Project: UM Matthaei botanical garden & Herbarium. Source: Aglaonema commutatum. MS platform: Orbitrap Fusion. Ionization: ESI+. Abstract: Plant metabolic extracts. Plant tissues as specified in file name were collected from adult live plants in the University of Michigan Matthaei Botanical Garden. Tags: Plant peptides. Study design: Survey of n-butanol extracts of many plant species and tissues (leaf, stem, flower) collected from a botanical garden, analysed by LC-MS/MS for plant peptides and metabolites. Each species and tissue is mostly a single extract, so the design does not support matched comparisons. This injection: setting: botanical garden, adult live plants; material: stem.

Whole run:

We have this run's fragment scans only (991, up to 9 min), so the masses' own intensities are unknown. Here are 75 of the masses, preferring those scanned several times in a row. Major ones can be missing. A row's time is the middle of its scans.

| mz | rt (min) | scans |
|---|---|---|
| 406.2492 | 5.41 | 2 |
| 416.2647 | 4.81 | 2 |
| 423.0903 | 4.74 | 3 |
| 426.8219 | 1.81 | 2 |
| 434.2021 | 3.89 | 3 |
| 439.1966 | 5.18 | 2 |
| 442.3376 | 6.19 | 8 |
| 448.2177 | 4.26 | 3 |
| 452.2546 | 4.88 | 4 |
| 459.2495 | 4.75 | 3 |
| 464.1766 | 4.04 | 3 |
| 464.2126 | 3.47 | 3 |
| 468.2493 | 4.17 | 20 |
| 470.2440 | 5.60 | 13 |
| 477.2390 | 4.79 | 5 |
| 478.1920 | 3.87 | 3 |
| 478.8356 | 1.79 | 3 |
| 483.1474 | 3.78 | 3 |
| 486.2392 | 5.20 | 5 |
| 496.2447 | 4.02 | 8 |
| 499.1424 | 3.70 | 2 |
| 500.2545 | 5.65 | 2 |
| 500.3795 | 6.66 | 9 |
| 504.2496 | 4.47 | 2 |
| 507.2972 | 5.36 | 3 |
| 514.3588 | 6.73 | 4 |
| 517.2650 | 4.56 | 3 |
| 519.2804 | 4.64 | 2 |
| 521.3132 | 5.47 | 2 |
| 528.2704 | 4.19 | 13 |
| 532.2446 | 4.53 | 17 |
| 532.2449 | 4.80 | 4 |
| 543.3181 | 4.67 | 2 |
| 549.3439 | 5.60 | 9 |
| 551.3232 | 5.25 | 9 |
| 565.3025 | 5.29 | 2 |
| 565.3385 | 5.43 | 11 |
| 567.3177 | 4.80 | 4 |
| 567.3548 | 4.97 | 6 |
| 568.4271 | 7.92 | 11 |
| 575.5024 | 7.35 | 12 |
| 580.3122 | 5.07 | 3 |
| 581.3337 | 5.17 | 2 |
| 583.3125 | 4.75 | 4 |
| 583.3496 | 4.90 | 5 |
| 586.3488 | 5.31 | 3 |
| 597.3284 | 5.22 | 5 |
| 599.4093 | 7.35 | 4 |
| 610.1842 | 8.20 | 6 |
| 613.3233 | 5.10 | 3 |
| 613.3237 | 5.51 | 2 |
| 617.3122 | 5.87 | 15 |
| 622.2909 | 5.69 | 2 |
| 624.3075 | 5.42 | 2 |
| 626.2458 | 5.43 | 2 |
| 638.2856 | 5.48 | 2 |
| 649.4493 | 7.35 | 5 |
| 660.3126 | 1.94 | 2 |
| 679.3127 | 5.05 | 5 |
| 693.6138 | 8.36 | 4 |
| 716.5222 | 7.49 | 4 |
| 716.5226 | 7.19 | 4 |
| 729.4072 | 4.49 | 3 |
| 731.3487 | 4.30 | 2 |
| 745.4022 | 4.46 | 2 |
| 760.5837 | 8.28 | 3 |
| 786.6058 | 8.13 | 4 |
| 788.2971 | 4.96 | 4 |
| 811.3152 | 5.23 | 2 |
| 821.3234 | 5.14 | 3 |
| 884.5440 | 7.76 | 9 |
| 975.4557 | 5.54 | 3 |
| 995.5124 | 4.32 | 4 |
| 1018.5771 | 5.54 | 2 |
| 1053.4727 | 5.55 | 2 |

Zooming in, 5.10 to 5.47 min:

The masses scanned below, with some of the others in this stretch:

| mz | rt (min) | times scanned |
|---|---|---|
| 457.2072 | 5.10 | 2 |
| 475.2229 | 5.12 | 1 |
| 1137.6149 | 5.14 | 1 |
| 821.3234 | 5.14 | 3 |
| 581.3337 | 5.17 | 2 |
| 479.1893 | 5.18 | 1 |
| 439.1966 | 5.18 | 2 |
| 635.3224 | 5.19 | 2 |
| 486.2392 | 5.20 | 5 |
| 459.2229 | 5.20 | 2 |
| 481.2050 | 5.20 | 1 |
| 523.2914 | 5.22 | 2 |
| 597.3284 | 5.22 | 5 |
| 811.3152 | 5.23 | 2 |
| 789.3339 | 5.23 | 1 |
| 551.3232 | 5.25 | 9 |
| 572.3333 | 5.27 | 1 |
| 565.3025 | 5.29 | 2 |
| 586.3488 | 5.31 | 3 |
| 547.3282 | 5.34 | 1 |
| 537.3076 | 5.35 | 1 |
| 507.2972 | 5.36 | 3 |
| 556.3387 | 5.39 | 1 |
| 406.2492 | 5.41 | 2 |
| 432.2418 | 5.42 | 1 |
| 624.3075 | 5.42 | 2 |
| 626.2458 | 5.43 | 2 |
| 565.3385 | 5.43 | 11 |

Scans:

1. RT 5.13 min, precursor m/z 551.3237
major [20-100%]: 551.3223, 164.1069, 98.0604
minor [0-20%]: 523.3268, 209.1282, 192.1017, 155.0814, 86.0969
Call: Tentative composition C31H43N4O5+. Class: Carboxylic acids and derivatives.
Annotated peaks:
  m/z 551.3223 precursor
  m/z 164.1069 C10H14NO+
  m/z 98.0604 C5H8NO+

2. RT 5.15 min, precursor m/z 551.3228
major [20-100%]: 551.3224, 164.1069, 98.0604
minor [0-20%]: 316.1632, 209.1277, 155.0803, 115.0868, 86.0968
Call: Tentative composition C31H43N4O5+. Class: Carboxylic acids and derivatives.
Annotated peaks:
  m/z 551.3224 precursor
  m/z 164.1069 C10H14NO+
  m/z 98.0604 C5H8NO+

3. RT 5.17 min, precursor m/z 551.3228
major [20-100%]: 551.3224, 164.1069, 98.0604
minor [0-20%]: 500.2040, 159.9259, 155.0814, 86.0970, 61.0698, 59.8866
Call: Tentative composition C31H43N4O5+. Class: Carboxylic acids and derivatives.
Annotated peaks:
  m/z 551.3224 precursor
  m/z 164.1069 C10H14NO+
  m/z 98.0604 C5H8NO+

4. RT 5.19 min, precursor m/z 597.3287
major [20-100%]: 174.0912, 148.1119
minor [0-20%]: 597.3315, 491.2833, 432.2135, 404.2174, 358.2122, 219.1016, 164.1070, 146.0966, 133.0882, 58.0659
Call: C32H45N4O7+; most likely C32H44N4O7 as [M+H]+. No structure assigned. A better scan would help confirm this.
Annotated peaks:
  m/z 597.3315 precursor
  m/z 404.2174 C21H30N3O5+
  m/z 174.0912 C11H12NO+
  m/z 164.1070 C10H14NO+
  m/z 148.1119 C10H14N+
  m/z 58.0659 C3H8N+

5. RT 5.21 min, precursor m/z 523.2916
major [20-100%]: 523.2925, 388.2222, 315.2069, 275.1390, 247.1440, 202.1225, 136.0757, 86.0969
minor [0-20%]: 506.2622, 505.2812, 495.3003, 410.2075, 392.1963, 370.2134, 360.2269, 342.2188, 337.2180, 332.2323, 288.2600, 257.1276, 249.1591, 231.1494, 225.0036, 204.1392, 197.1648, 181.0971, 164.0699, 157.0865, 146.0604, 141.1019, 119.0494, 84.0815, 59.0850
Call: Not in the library, but it fragments like cyFLLY-dc (CC(C)CC1NC(=O)C(NC(=O)C(N)Cc2ccccc2)C(C(C)C)Oc2ccc(cc2)C=CNC1=O) offset by +15.9949 = +O. (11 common, 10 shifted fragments) So [M+H]+ of C29H38N4O5. Probably an extra oxygen (hydroxylated or oxidized form); the site is not known. Treat the relationship as a lead only.
Annotated peaks:
  m/z 523.2925 precursor
  m/z 505.2812 C29H37N4O4+
  m/z 410.2075 C23H28N3O4+
  m/z 392.1963 C23H26N3O3+
  m/z 388.2222 C21H30N3O4+
  m/z 360.2269 C20H30N3O3+
  m/z 332.2323 C19H30N3O2+
  m/z 315.2069 C19H27N2O2+
  m/z 275.1390 C15H19N2O3+
  m/z 249.1591 C14H21N2O2+
  m/z 247.1440 C14H19N2O2+
  m/z 231.1494 C14H19N2O+
  m/z 204.1392 C13H18NO+
  m/z 202.1225 C13H16NO+
  m/z 197.1648 C11H21N2O+
  m/z 181.0971 C9H13N2O2+
  m/z 146.0604 C9H8NO+
  m/z 141.1019 C7H13N2O+
  m/z 136.0757 C8H10NO+
  m/z 86.0969 C5H12N+
  m/z 84.0815 C5H10N+

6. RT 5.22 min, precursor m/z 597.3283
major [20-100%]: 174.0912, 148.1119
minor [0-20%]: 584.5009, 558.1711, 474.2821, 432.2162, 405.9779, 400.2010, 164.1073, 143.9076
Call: C32H45N4O7+; most likely C32H44N4O7 as [M+H]+. No structure assigned. Class: Carboxylic acids and derivatives. A better scan would help confirm this.
Annotated peaks:
  m/z 432.2162 C27H30NO4+
  m/z 174.0912 C11H12NO+
  m/z 164.1073 C10H14NO+
  m/z 148.1119 C10H14N+

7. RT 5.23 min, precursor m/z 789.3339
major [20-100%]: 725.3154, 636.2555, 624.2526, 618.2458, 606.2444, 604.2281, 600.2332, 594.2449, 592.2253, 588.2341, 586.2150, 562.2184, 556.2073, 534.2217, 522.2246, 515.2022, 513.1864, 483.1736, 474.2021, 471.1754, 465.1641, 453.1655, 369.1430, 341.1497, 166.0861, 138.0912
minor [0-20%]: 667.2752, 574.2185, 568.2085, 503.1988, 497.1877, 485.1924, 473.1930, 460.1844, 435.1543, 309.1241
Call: C41H49N4O12+; most likely C41H48N4O12 as [M+H]+. No structure assigned. Class: Tetrapyrroles and derivatives.
Annotated peaks:
  m/z 636.2555 C33H38N3O10+
  m/z 618.2458 C33H36N3O9+
  m/z 606.2444 C32H36N3O9+
  m/z 604.2281 C32H34N3O9+
  m/z 600.2332 C33H34N3O8+
  m/z 594.2449 C31H36N3O9+
  m/z 588.2341 C32H34N3O8+
  m/z 586.2150 C29H34N2O11+•
  m/z 574.2185 C31H32N3O8+
  m/z 568.2085 C32H30N3O7+
  m/z 562.2184 C30H32N3O8+
  m/z 556.2073 C31H30N3O7+
  m/z 522.2246 C28H32N3O7+
  m/z 515.2022 C26H31N2O9+
  m/z 513.1864 C26H29N2O9+
  m/z 497.1877 C21H29N4O10+
  m/z 485.1924 C25H29N2O8+
  m/z 483.1736 C20H27N4O10+
  m/z 474.2021 C27H28N3O5+
  m/z 473.1930 C24H29N2O8+
  m/z 471.1754 C24H27N2O8+
  m/z 460.1844 C23H28N2O8+•
  m/z 453.1655 C24H25N2O7+
  m/z 435.1543 C24H23N2O6+
  m/z 341.1497 C19H21N2O4+
  m/z 309.1241 C18H17N2O3+
  m/z 166.0861 C9H12NO2+
  m/z 138.0912 C8H12NO+

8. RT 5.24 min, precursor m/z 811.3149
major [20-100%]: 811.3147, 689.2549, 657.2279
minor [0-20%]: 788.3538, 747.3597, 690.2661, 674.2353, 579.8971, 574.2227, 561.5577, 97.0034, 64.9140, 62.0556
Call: Comes out with scan 7, and together they fit one molecule, C41H48N4O12, as [M+H]+ there and [M+Na]+ here. So this ion is probably C41H48N4NaO12+.
Annotated peaks:
  m/z 811.3147 precursor
  m/z 689.2549 C36H42NaO12+
  m/z 657.2279 C35H38NaO11+
  m/z 97.0034 C3HN2O2+

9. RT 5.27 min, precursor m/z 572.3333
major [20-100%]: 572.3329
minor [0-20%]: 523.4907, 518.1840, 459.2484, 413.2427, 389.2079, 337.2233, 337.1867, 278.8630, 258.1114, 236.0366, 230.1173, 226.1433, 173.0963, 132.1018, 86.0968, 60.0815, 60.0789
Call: Small ions: 86.0968 C5H12N+, 60.0815 C3H10N+. Possible markers: 86.0968 (leucine or isoleucine immonium). Ranked ion formulas (unconfirmed): C31H46N3O7+, score 0.13.

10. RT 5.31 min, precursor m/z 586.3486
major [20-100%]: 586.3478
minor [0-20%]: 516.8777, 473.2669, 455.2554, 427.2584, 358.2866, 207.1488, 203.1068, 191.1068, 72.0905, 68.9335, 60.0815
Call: Small ions: 60.0815 C3H10N+. Ranked ion formulas (unconfirmed): C32H48N3O7+, score 0.12.

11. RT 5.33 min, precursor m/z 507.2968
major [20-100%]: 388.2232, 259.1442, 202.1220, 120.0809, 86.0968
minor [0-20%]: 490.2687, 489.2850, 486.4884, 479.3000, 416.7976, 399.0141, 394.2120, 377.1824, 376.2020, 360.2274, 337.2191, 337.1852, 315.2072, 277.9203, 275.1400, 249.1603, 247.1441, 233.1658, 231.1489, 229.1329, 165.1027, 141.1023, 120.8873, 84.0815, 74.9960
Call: C29H39N4O4+; most likely C29H38N4O4 as [M+H]+. No structure assigned. Class: Carboxylic acids and derivatives.
Chance of each structure:
  CCC(C)C1NC(=O)C(NC(=O)C(N)Cc2ccccc2)C(C(C)C)Oc2ccc(cc2)C=CNC1=O as [M+H]+ (in silico) (6%)
  CC(C)CC1NC(=O)C(NC(=O)C(N)Cc2ccccc2)C(C(C)C)Oc2ccc(cc2)C(O)CNC1=O as [M+H-H2O]+ (4%)
  not listed (90%)
Annotated peaks:
  m/z 490.2687 C29H36N3O4+
  m/z 489.2850 C29H37N4O3+
  m/z 479.3000 C28H39N4O3+
  m/z 394.2120 C23H28N3O3+
  m/z 388.2232 C21H30N3O4+
  m/z 376.2020 C23H26N3O2+
  m/z 360.2274 C20H30N3O3+
  m/z 315.2072 C19H27N2O2+
  m/z 275.1400 C15H19N2O3+
  m/z 259.1442 C15H19N2O2+
  m/z 249.1603 C14H21N2O2+
  m/z 247.1441 C14H19N2O2+
  m/z 233.1658 C14H21N2O+
  m/z 231.1489 C14H19N2O+
  m/z 229.1329 C14H17N2O+
  m/z 202.1220 C13H16NO+
  m/z 165.1027 C9H13N2O+
  m/z 141.1023 C7H13N2O+
  m/z 120.0809 C8H10N+
  m/z 86.0968 C5H12N+
  m/z 84.0815 C5H10N+

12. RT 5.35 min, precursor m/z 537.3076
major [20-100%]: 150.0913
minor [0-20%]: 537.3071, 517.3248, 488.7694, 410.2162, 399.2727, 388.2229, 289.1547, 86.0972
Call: C30H41N4O5+; most likely C30H40N4O5 as [M+H]+. No structure assigned.
Chance of each structure for C30H40N4O5 [M+H]+:
  CNC(Cc1ccc(O)cc1)C(=O)NC1C(=O)NC(CC(C)C)C(=O)NC=Cc2ccc(cc2)OC1C(C)C (in silico) (13%)
  not listed (87%)
Annotated peaks:
  m/z 537.3071 precursor
  m/z 388.2229 C21H30N3O4+
  m/z 289.1547 C16H21N2O3+
  m/z 150.0913 C9H12NO+
  m/z 86.0972 C5H12N+

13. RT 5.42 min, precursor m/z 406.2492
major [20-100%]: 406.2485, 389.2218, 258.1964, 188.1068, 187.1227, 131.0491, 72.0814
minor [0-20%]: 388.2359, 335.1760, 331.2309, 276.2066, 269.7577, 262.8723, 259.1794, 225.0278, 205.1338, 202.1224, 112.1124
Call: C25H32N3O2+; most likely C25H31N3O2 as [M+H]+. No structure assigned.
Chance of each structure for C25H31N3O2 [M+H]+:
  Maytenine, O=C(C=Cc1ccccc1)NCCCCNCCCNC(=O)C=Cc1ccccc1 (26%)
  NCCCCN(CCCNC(=O)C=Cc1ccccc1)C(=O)C=Cc1ccccc1 (in silico) (7%)
  not listed (67%)
Annotated peaks:
  m/z 406.2485 precursor
  m/z 389.2218 C25H29N2O2+
  m/z 335.1760 C21H23N2O2+
  m/z 276.2066 C16H26N3O+
  m/z 259.1794 C16H23N2O+
  m/z 258.1964 C16H24N3+
  m/z 202.1224 C13H16NO+
  m/z 188.1068 C12H14NO+
  m/z 187.1227 C12H15N2+
  m/z 131.0491 C9H7O+
  m/z 72.0814 C4H10N+

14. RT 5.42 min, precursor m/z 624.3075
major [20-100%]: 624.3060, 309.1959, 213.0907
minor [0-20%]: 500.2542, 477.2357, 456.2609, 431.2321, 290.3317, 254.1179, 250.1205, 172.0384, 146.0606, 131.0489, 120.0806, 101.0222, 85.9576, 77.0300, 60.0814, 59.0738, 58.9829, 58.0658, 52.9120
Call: Tentative composition C37H42N3O6+.
Annotated peaks:
  m/z 624.3060 precursor
  m/z 500.2542 C30H34N3O4+
  m/z 431.2321 C27H31N2O3+
  m/z 309.1959 C20H25N2O+
  m/z 213.0907 C14H13O2+
  m/z 146.0606 C9H8NO+
  m/z 60.0814 C3H10N+
  m/z 58.0658 C3H8N+

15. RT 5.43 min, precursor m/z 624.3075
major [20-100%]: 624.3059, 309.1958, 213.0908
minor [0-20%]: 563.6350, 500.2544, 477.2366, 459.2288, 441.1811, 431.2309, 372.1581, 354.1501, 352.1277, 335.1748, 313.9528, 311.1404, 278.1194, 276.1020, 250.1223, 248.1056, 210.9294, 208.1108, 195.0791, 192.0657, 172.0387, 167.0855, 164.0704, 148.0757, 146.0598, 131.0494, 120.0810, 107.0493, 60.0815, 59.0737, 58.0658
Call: Tentative composition C37H42N3O6+.
Annotated peaks:
  m/z 624.3059 precursor
  m/z 500.2544 C30H34N3O4+
  m/z 309.1958 C20H25N2O+
  m/z 250.1223 C17H16NO+
  m/z 213.0908 C14H13O2+
  m/z 120.0810 C8H10N+
  m/z 60.0815 C3H10N+
  m/z 58.0658 C3H8N+

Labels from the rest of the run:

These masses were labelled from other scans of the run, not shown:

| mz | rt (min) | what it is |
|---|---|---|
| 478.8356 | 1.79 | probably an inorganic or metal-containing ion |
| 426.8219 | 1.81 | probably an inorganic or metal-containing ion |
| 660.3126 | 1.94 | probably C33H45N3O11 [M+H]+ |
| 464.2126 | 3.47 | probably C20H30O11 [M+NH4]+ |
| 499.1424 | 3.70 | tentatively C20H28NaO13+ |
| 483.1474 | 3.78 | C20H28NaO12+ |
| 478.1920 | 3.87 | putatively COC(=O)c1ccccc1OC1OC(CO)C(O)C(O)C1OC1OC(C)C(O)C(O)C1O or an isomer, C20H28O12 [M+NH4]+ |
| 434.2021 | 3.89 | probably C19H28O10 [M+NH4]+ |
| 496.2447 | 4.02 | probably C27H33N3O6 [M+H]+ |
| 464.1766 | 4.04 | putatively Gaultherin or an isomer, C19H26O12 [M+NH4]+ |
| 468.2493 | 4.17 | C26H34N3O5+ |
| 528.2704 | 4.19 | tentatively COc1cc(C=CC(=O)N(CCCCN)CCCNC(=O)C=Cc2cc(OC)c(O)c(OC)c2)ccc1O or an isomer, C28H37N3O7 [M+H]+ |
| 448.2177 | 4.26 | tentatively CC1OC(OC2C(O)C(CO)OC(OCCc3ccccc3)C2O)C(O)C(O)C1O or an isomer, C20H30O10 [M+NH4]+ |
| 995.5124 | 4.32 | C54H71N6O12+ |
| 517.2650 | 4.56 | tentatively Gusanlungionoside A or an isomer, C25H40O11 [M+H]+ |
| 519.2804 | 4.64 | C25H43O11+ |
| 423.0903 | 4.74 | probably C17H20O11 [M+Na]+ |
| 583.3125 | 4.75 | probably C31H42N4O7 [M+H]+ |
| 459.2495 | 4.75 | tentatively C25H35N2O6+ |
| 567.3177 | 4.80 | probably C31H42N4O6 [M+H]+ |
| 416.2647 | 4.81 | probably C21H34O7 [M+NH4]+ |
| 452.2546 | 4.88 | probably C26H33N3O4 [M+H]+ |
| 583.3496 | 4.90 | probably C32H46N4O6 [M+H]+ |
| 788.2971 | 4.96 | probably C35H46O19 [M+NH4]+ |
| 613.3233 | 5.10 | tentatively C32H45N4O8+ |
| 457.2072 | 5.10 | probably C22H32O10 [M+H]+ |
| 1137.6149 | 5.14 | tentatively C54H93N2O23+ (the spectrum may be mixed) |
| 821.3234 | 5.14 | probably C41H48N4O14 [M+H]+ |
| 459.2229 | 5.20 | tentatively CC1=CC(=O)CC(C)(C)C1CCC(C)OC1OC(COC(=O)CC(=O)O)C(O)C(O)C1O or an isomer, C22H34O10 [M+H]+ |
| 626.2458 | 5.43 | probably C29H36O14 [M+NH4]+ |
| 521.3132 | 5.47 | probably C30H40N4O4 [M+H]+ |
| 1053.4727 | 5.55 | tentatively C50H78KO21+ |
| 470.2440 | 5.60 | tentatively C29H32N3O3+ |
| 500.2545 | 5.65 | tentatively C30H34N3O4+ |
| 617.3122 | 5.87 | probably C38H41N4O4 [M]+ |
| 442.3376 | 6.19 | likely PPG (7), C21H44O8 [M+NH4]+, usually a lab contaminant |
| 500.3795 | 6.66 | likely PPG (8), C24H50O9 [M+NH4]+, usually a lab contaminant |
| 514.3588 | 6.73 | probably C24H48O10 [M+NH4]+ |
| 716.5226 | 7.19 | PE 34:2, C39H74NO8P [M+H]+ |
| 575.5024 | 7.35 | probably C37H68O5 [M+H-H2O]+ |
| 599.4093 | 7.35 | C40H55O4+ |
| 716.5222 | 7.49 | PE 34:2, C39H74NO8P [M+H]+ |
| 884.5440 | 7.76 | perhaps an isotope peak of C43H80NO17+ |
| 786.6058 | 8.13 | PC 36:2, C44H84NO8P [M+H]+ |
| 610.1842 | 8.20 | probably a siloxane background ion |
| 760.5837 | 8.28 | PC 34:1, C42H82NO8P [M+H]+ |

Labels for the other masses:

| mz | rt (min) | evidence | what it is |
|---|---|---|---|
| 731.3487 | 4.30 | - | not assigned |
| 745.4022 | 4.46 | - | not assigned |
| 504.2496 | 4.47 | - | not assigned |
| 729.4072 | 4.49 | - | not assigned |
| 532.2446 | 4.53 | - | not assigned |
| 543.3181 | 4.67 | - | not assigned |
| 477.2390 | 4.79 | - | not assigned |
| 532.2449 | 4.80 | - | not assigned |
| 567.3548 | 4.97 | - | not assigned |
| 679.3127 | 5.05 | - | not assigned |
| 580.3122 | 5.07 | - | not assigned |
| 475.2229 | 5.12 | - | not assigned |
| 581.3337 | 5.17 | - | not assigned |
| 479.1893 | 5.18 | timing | probably [M+Na]+ of the molecule that gives 457.2072 (C22H32O10) |
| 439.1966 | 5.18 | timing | probably [M+H-H2O]+ of the molecule that gives 457.2072 (C22H32O10) |
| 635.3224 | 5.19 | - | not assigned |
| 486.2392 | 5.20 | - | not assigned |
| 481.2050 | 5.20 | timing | probably [M+Na]+ of the molecule that gives 459.2229 (C22H34O10) |
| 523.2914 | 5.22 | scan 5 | probably C29H38N4O5 [M+H]+ |
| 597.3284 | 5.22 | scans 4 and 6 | probably C32H44N4O7 [M+H]+ |
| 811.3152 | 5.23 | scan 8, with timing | probably [M+Na]+ of the molecule that gives 789.3339 (C41H48N4O12) |
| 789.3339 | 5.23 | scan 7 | probably C41H48N4O12 [M+H]+ |
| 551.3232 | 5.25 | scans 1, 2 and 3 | tentatively C31H43N4O5+ |
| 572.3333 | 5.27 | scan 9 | not assigned |
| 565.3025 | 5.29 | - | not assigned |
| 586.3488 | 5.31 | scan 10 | not assigned |
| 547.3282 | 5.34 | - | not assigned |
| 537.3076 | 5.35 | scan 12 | probably C30H40N4O5 [M+H]+ |
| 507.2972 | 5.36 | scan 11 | probably C29H38N4O4 [M+H]+ |
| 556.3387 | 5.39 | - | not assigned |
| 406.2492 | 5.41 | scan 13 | probably C25H31N3O2 [M+H]+ |
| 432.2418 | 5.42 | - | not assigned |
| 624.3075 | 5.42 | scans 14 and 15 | tentatively C37H42N3O6+ |
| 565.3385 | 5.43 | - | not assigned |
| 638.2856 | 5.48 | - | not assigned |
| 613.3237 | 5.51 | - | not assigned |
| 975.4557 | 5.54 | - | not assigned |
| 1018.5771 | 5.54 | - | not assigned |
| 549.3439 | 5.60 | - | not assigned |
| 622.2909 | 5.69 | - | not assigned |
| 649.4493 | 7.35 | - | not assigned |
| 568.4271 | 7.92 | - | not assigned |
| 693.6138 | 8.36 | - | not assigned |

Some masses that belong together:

- At 5.10 min, 3 masses probably come from one molecule, C22H32O10: 457.2072 [M+H]+, 479.1893 [M+Na]+ and 439.1966 [M+H-H2O]+.
- At 5.20 min, 2 masses probably come from one molecule, tentatively CC1=CC(=O)CC(C)(C)C1CCC(C)OC1OC(COC(=O)CC(=O)O)C(O)C(O)C1O or an isomer (C22H34O10): 459.2229 [M+H]+ and 481.2050 [M+Na]+.
- At 5.23 min, 2 masses probably come from one molecule, C41H48N4O12: 789.3339 [M+H]+ and 811.3152 [M+Na]+.